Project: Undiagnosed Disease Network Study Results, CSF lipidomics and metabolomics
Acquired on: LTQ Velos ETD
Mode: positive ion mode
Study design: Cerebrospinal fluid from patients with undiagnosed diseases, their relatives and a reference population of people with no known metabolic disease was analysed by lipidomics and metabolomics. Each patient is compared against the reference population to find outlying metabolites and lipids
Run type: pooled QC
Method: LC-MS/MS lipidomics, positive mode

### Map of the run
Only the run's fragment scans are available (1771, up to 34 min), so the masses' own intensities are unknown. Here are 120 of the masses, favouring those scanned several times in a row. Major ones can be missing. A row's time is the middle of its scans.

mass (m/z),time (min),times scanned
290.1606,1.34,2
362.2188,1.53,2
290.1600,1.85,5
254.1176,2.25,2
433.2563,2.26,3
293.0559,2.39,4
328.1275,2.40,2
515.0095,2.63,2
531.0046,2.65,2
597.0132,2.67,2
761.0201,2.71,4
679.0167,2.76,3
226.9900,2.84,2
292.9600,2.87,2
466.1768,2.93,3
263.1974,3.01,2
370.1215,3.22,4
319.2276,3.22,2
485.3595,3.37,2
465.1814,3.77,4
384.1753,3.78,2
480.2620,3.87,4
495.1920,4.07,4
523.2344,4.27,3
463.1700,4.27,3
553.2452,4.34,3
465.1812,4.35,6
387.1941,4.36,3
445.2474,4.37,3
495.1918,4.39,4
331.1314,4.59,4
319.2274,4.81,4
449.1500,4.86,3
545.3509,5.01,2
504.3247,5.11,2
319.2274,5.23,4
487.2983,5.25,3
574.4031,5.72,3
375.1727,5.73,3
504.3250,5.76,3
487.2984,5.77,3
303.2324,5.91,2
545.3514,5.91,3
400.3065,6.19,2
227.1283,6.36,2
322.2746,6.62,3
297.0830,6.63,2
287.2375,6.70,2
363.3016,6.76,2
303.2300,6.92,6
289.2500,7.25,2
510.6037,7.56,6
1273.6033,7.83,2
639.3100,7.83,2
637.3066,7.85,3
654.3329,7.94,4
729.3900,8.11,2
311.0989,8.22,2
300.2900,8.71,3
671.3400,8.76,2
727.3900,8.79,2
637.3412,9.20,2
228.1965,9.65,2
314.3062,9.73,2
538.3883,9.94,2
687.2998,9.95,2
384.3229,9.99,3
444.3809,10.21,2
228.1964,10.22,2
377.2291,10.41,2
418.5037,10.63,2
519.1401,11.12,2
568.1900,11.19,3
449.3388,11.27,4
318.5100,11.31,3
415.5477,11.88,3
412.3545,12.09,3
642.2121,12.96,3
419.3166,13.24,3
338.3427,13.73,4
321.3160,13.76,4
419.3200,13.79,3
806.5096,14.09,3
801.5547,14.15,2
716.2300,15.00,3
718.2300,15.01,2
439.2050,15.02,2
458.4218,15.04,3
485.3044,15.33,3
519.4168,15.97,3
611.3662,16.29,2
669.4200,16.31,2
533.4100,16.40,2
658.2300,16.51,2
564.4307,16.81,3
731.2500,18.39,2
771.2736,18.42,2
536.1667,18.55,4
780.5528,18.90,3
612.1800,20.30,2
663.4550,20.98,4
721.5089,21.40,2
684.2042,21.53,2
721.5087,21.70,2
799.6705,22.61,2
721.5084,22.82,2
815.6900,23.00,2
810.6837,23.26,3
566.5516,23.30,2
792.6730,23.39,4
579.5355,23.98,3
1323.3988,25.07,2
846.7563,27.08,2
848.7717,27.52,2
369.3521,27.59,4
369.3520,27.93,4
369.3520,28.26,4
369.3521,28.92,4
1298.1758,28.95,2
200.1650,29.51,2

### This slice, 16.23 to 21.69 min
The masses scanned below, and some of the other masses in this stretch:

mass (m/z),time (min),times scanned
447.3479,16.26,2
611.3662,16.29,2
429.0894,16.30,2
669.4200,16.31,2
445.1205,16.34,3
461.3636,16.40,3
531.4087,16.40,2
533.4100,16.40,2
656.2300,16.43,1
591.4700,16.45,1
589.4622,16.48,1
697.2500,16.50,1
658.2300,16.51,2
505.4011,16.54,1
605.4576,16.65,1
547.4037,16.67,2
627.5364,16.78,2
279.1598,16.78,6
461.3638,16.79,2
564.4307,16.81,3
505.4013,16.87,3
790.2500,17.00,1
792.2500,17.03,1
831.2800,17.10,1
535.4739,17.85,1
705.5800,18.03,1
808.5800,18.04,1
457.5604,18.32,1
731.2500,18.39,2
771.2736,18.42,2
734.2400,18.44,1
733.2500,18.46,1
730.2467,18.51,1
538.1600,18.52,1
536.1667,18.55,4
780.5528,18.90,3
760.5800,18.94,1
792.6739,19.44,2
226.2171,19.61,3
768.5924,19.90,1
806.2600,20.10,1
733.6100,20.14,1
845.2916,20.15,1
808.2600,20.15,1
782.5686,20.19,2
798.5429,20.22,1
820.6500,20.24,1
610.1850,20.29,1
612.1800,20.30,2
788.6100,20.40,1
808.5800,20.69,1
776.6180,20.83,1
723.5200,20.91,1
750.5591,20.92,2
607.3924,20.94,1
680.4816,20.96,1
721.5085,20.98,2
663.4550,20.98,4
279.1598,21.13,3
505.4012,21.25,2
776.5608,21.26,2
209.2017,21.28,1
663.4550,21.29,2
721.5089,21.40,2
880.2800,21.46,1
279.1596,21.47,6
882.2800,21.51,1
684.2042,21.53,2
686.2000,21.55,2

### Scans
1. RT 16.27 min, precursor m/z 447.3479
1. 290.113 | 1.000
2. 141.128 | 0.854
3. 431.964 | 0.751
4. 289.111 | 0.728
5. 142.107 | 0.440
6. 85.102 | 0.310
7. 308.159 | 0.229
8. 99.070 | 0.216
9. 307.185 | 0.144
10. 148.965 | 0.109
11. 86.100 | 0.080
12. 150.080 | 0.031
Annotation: Best ion formula, uncertain: C28H47O4+. Much of the strong signal is not assigned to this ion.

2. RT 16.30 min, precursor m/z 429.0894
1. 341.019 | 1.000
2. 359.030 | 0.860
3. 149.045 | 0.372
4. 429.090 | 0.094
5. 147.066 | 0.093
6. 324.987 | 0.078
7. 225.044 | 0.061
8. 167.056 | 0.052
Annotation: Reads as siloxane background ion.

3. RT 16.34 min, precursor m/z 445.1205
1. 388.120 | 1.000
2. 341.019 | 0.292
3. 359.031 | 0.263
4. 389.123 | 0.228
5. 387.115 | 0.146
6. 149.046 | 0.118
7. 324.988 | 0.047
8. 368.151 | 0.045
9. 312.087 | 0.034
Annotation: Reads as metal adduct ion.

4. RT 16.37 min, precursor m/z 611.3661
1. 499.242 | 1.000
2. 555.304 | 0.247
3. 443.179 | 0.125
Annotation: Best ion formula, uncertain: C40H52O3P+.
Fragment ions: m/z 555.304 C36H44O3P+ loss of C4H8 | m/z 499.242 C32H36O3P+ | m/z 443.179 C28H28O3P+
Chance of each structure for C40H51O3P [M+H]+: CC(C)(C)c1ccc(OP(Oc2ccc(-c3ccccc3)cc2)Oc2ccc(C(C)(C)C)cc2C(C)(C)C)c(C(C)(C)C)c1 (in silico) 0.10 | not listed 0.90

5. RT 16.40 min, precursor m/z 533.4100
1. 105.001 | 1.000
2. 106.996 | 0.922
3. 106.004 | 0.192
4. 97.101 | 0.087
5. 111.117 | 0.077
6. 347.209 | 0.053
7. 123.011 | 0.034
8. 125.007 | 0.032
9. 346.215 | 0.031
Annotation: Low-mass fragments fit 111.117 C8H15+, 97.101 C7H13+. No confident formula. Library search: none.

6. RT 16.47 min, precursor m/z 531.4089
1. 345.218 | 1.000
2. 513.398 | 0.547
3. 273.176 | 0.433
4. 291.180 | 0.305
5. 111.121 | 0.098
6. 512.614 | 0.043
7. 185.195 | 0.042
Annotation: Best ion formula, uncertain: C30H59O5S+. This scan alone may not settle the call. Much of the strong signal is not assigned to this ion.

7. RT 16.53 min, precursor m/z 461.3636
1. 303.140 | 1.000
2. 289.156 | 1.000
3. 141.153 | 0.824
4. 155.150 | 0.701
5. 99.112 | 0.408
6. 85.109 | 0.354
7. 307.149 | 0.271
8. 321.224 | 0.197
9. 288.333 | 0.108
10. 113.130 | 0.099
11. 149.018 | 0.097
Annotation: Composition C29H49O4+; not identified further. This scan alone may not settle the call. Much of the strong signal is not assigned to this ion.

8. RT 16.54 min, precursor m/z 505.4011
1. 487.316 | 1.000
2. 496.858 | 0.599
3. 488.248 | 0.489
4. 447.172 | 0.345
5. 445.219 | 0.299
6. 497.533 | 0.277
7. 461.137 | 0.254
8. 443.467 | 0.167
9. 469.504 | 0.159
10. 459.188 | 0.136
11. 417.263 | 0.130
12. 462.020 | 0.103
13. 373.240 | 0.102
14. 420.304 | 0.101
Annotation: Best ion formula, uncertain: C30H53N2O4+. This scan alone may not settle the call.

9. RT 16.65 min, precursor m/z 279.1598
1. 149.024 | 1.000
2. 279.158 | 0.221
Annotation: Tentatively Dibutyl phthalate, CCCCOC(=O)c1ccccc1C(=O)OCCCC or a related isomer (C16H22O4, [M+H]+).
Fragment ions: m/z 279.158 precursor | m/z 149.024 C8H5O3+

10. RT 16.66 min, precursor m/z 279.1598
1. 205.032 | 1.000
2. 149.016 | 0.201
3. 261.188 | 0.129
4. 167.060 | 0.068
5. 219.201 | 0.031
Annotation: Composition C16H23O4+; not identified further. This scan alone may not settle the call. Much of the strong signal is not assigned to this ion.

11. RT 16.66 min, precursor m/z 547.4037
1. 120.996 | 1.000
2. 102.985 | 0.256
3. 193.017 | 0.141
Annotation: Best ion formula, uncertain: C30H59O6S+.
Fragment ions: m/z 193.017 C6H9O5S+ | m/z 120.996 C3H5O3S+ | m/z 102.985 C3H3O2S+

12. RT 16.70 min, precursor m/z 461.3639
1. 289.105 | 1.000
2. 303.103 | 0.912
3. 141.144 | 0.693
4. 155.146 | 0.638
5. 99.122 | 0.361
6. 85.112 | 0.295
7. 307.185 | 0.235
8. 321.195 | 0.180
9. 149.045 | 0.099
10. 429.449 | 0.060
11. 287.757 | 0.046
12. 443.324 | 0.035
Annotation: Composition C29H49O4+; not identified further. This scan alone may not settle the call. Much of the strong signal is not assigned to this ion.

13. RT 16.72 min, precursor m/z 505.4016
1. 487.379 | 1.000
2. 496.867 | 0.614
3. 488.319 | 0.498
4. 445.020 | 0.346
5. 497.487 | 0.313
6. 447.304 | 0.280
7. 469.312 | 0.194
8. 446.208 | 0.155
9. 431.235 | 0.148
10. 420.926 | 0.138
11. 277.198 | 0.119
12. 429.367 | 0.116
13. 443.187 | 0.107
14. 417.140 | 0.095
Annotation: Best ion formula, uncertain: C30H53N2O4+. This scan alone may not settle the call.

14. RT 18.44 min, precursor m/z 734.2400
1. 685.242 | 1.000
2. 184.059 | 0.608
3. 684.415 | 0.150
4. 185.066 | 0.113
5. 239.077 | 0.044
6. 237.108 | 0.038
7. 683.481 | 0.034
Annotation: Ranked ion formulas (unconfirmed): C37H40N3O11S+, score 0.08. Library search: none.

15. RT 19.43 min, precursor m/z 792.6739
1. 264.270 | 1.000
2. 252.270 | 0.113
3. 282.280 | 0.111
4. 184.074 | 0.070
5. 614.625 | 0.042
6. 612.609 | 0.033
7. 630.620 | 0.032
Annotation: Ion C48H90NO7+, likely [M+H-H2O]+ of C48H91NO8; structure open. Class: Sphingolipids.
Fragment ions: m/z 614.625 C42H80NO+ | m/z 282.280 C18H36NO+ | m/z 264.270 C18H34N+ | m/z 252.270 C17H34N+

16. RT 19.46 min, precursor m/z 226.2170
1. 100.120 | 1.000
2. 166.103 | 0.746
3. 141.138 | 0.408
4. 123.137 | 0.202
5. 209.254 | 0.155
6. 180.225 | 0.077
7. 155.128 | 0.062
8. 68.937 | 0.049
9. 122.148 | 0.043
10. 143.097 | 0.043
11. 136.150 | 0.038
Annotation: Best ion formula, uncertain: C14H28NO+. This scan alone may not settle the call.

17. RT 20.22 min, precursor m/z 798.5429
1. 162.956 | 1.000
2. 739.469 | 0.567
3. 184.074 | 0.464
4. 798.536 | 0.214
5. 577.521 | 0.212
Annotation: Ion C42H82KNO8P+, likely [M+K]+ of C42H82NO8P; structure open.
Fragment ions: m/z 798.536 precursor | m/z 739.469 C39H73KO8P+ loss of C3H9N | m/z 577.521 C37H69O4+ | m/z 162.956 C2H5KO4P+

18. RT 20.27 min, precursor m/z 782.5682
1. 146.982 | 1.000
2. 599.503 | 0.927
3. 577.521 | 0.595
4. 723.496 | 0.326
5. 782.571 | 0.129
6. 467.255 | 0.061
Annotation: Comes out with scan 17, and together they fit one molecule, C42H82NO8P, as [M+K]+ there and [M+Na]+ here. Lipid PC 34:1 (C42H82NO8P, [M+Na]+); chains and positions are not fixed.
Fragment ions: m/z 782.571 precursor | m/z 723.496 C39H73NaO8P+ loss of C3H9N | m/z 577.521 C37H69O4+ | m/z 467.255 C23H41NaO6P+ | m/z 146.982 C2H5NaO4P+

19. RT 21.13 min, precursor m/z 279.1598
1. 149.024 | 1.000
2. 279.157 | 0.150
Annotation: Tentatively Dibutyl phthalate, CCCCOC(=O)c1ccccc1C(=O)OCCCC or a related isomer (C16H22O4, [M+H]+).
Fragment ions: m/z 279.157 precursor | m/z 149.024 C8H5O3+

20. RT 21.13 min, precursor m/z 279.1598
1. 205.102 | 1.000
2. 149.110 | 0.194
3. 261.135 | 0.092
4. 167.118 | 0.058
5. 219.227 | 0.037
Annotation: Best ion formula, uncertain: C16H23O4+.

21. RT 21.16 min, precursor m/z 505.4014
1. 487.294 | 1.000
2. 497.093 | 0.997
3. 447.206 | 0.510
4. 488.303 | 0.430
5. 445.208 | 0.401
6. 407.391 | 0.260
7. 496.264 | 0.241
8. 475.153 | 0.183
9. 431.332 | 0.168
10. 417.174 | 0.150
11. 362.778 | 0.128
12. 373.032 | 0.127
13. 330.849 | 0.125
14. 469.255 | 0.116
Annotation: Best ion formula, uncertain: C30H53N2O4+. This scan alone may not settle the call.

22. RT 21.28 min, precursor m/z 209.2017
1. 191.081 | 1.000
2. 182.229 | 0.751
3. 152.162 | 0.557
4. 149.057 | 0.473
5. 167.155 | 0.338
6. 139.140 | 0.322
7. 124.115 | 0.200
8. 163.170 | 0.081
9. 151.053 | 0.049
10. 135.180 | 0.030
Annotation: Composition C13H25N2+; not identified further. This scan alone may not settle the call.

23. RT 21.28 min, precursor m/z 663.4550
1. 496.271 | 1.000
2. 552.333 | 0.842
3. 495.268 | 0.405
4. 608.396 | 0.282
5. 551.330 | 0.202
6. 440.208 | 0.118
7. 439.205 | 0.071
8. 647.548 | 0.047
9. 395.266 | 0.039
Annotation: [M+H]+ of C42H63O4P, probably Tris(2,4-di-tert-butylphenyl)phosphate, CC(C)(C)c1ccc(OP(=O)(Oc2ccc(C(C)(C)C)cc2C(C)(C)C)Oc2ccc(C(C)(C)C)cc2C(C)(C)C)c(C(C)(C)C)c1.

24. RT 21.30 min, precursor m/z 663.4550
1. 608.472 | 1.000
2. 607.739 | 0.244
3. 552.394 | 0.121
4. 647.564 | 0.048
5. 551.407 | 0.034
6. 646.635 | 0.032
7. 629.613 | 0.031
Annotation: Composition C42H64O4P+; not identified further. This scan alone may not settle the call. Much of the strong signal is not assigned to this ion.

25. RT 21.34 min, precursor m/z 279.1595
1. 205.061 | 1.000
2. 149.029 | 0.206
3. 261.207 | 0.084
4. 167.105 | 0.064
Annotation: Composition C16H23O4+; not identified further. This scan alone may not settle the call. Much of the strong signal is not assigned to this ion.

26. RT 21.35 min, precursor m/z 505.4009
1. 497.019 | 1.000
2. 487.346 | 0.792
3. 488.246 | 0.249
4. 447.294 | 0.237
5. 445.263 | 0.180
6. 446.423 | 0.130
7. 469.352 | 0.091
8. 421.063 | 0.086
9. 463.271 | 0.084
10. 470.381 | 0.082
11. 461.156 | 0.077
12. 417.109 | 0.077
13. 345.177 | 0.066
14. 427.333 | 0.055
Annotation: Best ion formula, uncertain: C30H53N2O4+. This scan alone may not settle the call.

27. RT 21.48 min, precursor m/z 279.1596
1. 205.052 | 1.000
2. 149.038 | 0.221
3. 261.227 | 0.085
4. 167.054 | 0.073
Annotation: Composition C16H23O4+; not identified further. This scan alone may not settle the call. Much of the strong signal is not assigned to this ion.

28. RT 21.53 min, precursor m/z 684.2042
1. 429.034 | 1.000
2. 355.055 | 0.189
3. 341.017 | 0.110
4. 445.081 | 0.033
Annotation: Reads as siloxane background ion. This scan alone may not settle the call.

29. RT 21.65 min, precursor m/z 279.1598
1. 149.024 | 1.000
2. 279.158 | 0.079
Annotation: Ion C16H23O4+, likely [M+H]+ of C16H22O4; structure open.
Fragment ions: m/z 279.158 precursor | m/z 149.024 C8H5O3+
Chance of each structure for C16H22O4 [M+H]+: Dibutyl phthalate, CCCCOC(=O)c1ccccc1C(=O)OCCCC 0.35 | Diisobutyl phthalate, CC(C)COC(=O)c1ccccc1C(=O)OCC(C)C 0.08 | Octyl hydrogen phthalate, CCCCCCCCOC(=O)c1ccccc1C(=O)O 0.06 | not listed 0.51

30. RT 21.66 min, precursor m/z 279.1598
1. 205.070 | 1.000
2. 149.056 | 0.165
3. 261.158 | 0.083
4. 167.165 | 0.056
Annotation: Composition C16H23O4+; not identified further. This scan alone may not settle the call. Much of the strong signal is not assigned to this ion.

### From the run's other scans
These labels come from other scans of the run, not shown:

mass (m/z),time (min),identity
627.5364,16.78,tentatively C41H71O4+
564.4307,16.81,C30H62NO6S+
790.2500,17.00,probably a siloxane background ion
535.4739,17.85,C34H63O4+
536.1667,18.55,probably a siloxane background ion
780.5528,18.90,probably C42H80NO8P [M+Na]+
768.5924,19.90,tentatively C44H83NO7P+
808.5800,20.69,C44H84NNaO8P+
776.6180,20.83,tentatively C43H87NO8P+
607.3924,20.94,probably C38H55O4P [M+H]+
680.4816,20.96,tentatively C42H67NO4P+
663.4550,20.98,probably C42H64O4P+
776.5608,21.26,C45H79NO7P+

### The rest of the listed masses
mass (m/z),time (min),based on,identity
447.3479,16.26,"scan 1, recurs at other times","tentatively C28H47O4+ (the spectrum may be mixed) (perhaps background, or a peak's tail)"
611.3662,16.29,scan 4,tentatively C40H52O3P+
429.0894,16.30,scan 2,probably a siloxane background ion
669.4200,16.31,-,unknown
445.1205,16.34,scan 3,probably a metal adduct ion
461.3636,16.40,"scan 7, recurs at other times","probably C29H49O4+ (the spectrum may be mixed) (perhaps background, or a peak's tail)"
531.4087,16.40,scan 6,tentatively C30H59O5S+ (the spectrum may be mixed)
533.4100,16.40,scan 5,unknown
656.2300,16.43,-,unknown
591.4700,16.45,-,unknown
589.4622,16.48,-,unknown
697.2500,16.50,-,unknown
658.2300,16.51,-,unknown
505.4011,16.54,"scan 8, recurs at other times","tentatively C30H53N2O4+ (perhaps background, or a peak's tail)"
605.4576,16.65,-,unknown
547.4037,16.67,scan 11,tentatively C30H59O6S+
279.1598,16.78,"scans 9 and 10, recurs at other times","tentatively Dibutyl phthalate or an isomer, C16H22O4 [M+H]+, usually a lab contaminant (perhaps background, or a peak's tail)"
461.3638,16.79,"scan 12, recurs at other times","probably C29H49O4+ (the spectrum may be mixed) (perhaps background, or a peak's tail)"
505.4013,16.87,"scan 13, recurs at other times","tentatively C30H53N2O4+ (perhaps background, or a peak's tail)"
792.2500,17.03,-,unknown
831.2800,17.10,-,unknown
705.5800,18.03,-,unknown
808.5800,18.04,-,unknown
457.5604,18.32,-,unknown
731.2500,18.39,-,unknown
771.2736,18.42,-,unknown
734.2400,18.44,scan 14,unknown
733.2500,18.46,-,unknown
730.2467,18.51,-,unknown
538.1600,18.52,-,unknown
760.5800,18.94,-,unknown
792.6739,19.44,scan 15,probably C48H91NO8 [M+H-H2O]+
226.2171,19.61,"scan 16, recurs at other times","tentatively C14H28NO+ (perhaps background, or a peak's tail)"
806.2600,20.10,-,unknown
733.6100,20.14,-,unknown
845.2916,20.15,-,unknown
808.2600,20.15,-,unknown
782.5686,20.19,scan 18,"PC 34:1, C42H82NO8P [M+Na]+"
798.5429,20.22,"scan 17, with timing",probably [M+K]+ of the molecule that gives 782.5686 (PC 34:1)
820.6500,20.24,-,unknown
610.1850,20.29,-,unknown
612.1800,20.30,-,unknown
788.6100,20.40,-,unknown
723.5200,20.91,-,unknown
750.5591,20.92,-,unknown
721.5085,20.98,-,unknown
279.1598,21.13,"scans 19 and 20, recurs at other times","tentatively Dibutyl phthalate or an isomer, C16H22O4 [M+H]+, usually a lab contaminant (perhaps background, or a peak's tail)"
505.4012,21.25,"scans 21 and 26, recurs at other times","tentatively C30H53N2O4+ (perhaps background, or a peak's tail)"
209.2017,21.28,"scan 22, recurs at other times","probably C13H25N2+ (perhaps background, or a peak's tail)"
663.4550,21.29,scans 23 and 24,"likely Tris(2,4-di-tert-butylphenyl)phosphate, C42H63O4P [M+H]+, usually a lab contaminant"
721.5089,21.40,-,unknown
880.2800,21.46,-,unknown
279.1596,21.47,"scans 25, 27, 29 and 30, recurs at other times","probably C16H22O4 [M+H]+ (perhaps background, or a peak's tail)"
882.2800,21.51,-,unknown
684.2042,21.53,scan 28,probably a siloxane background ion
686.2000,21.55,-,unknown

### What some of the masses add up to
- At 20.19 min, 2 masses probably come from one molecule, PC 34:1 (C42H82NO8P): 782.5686 [M+Na]+ and 798.5429 [M+K]+.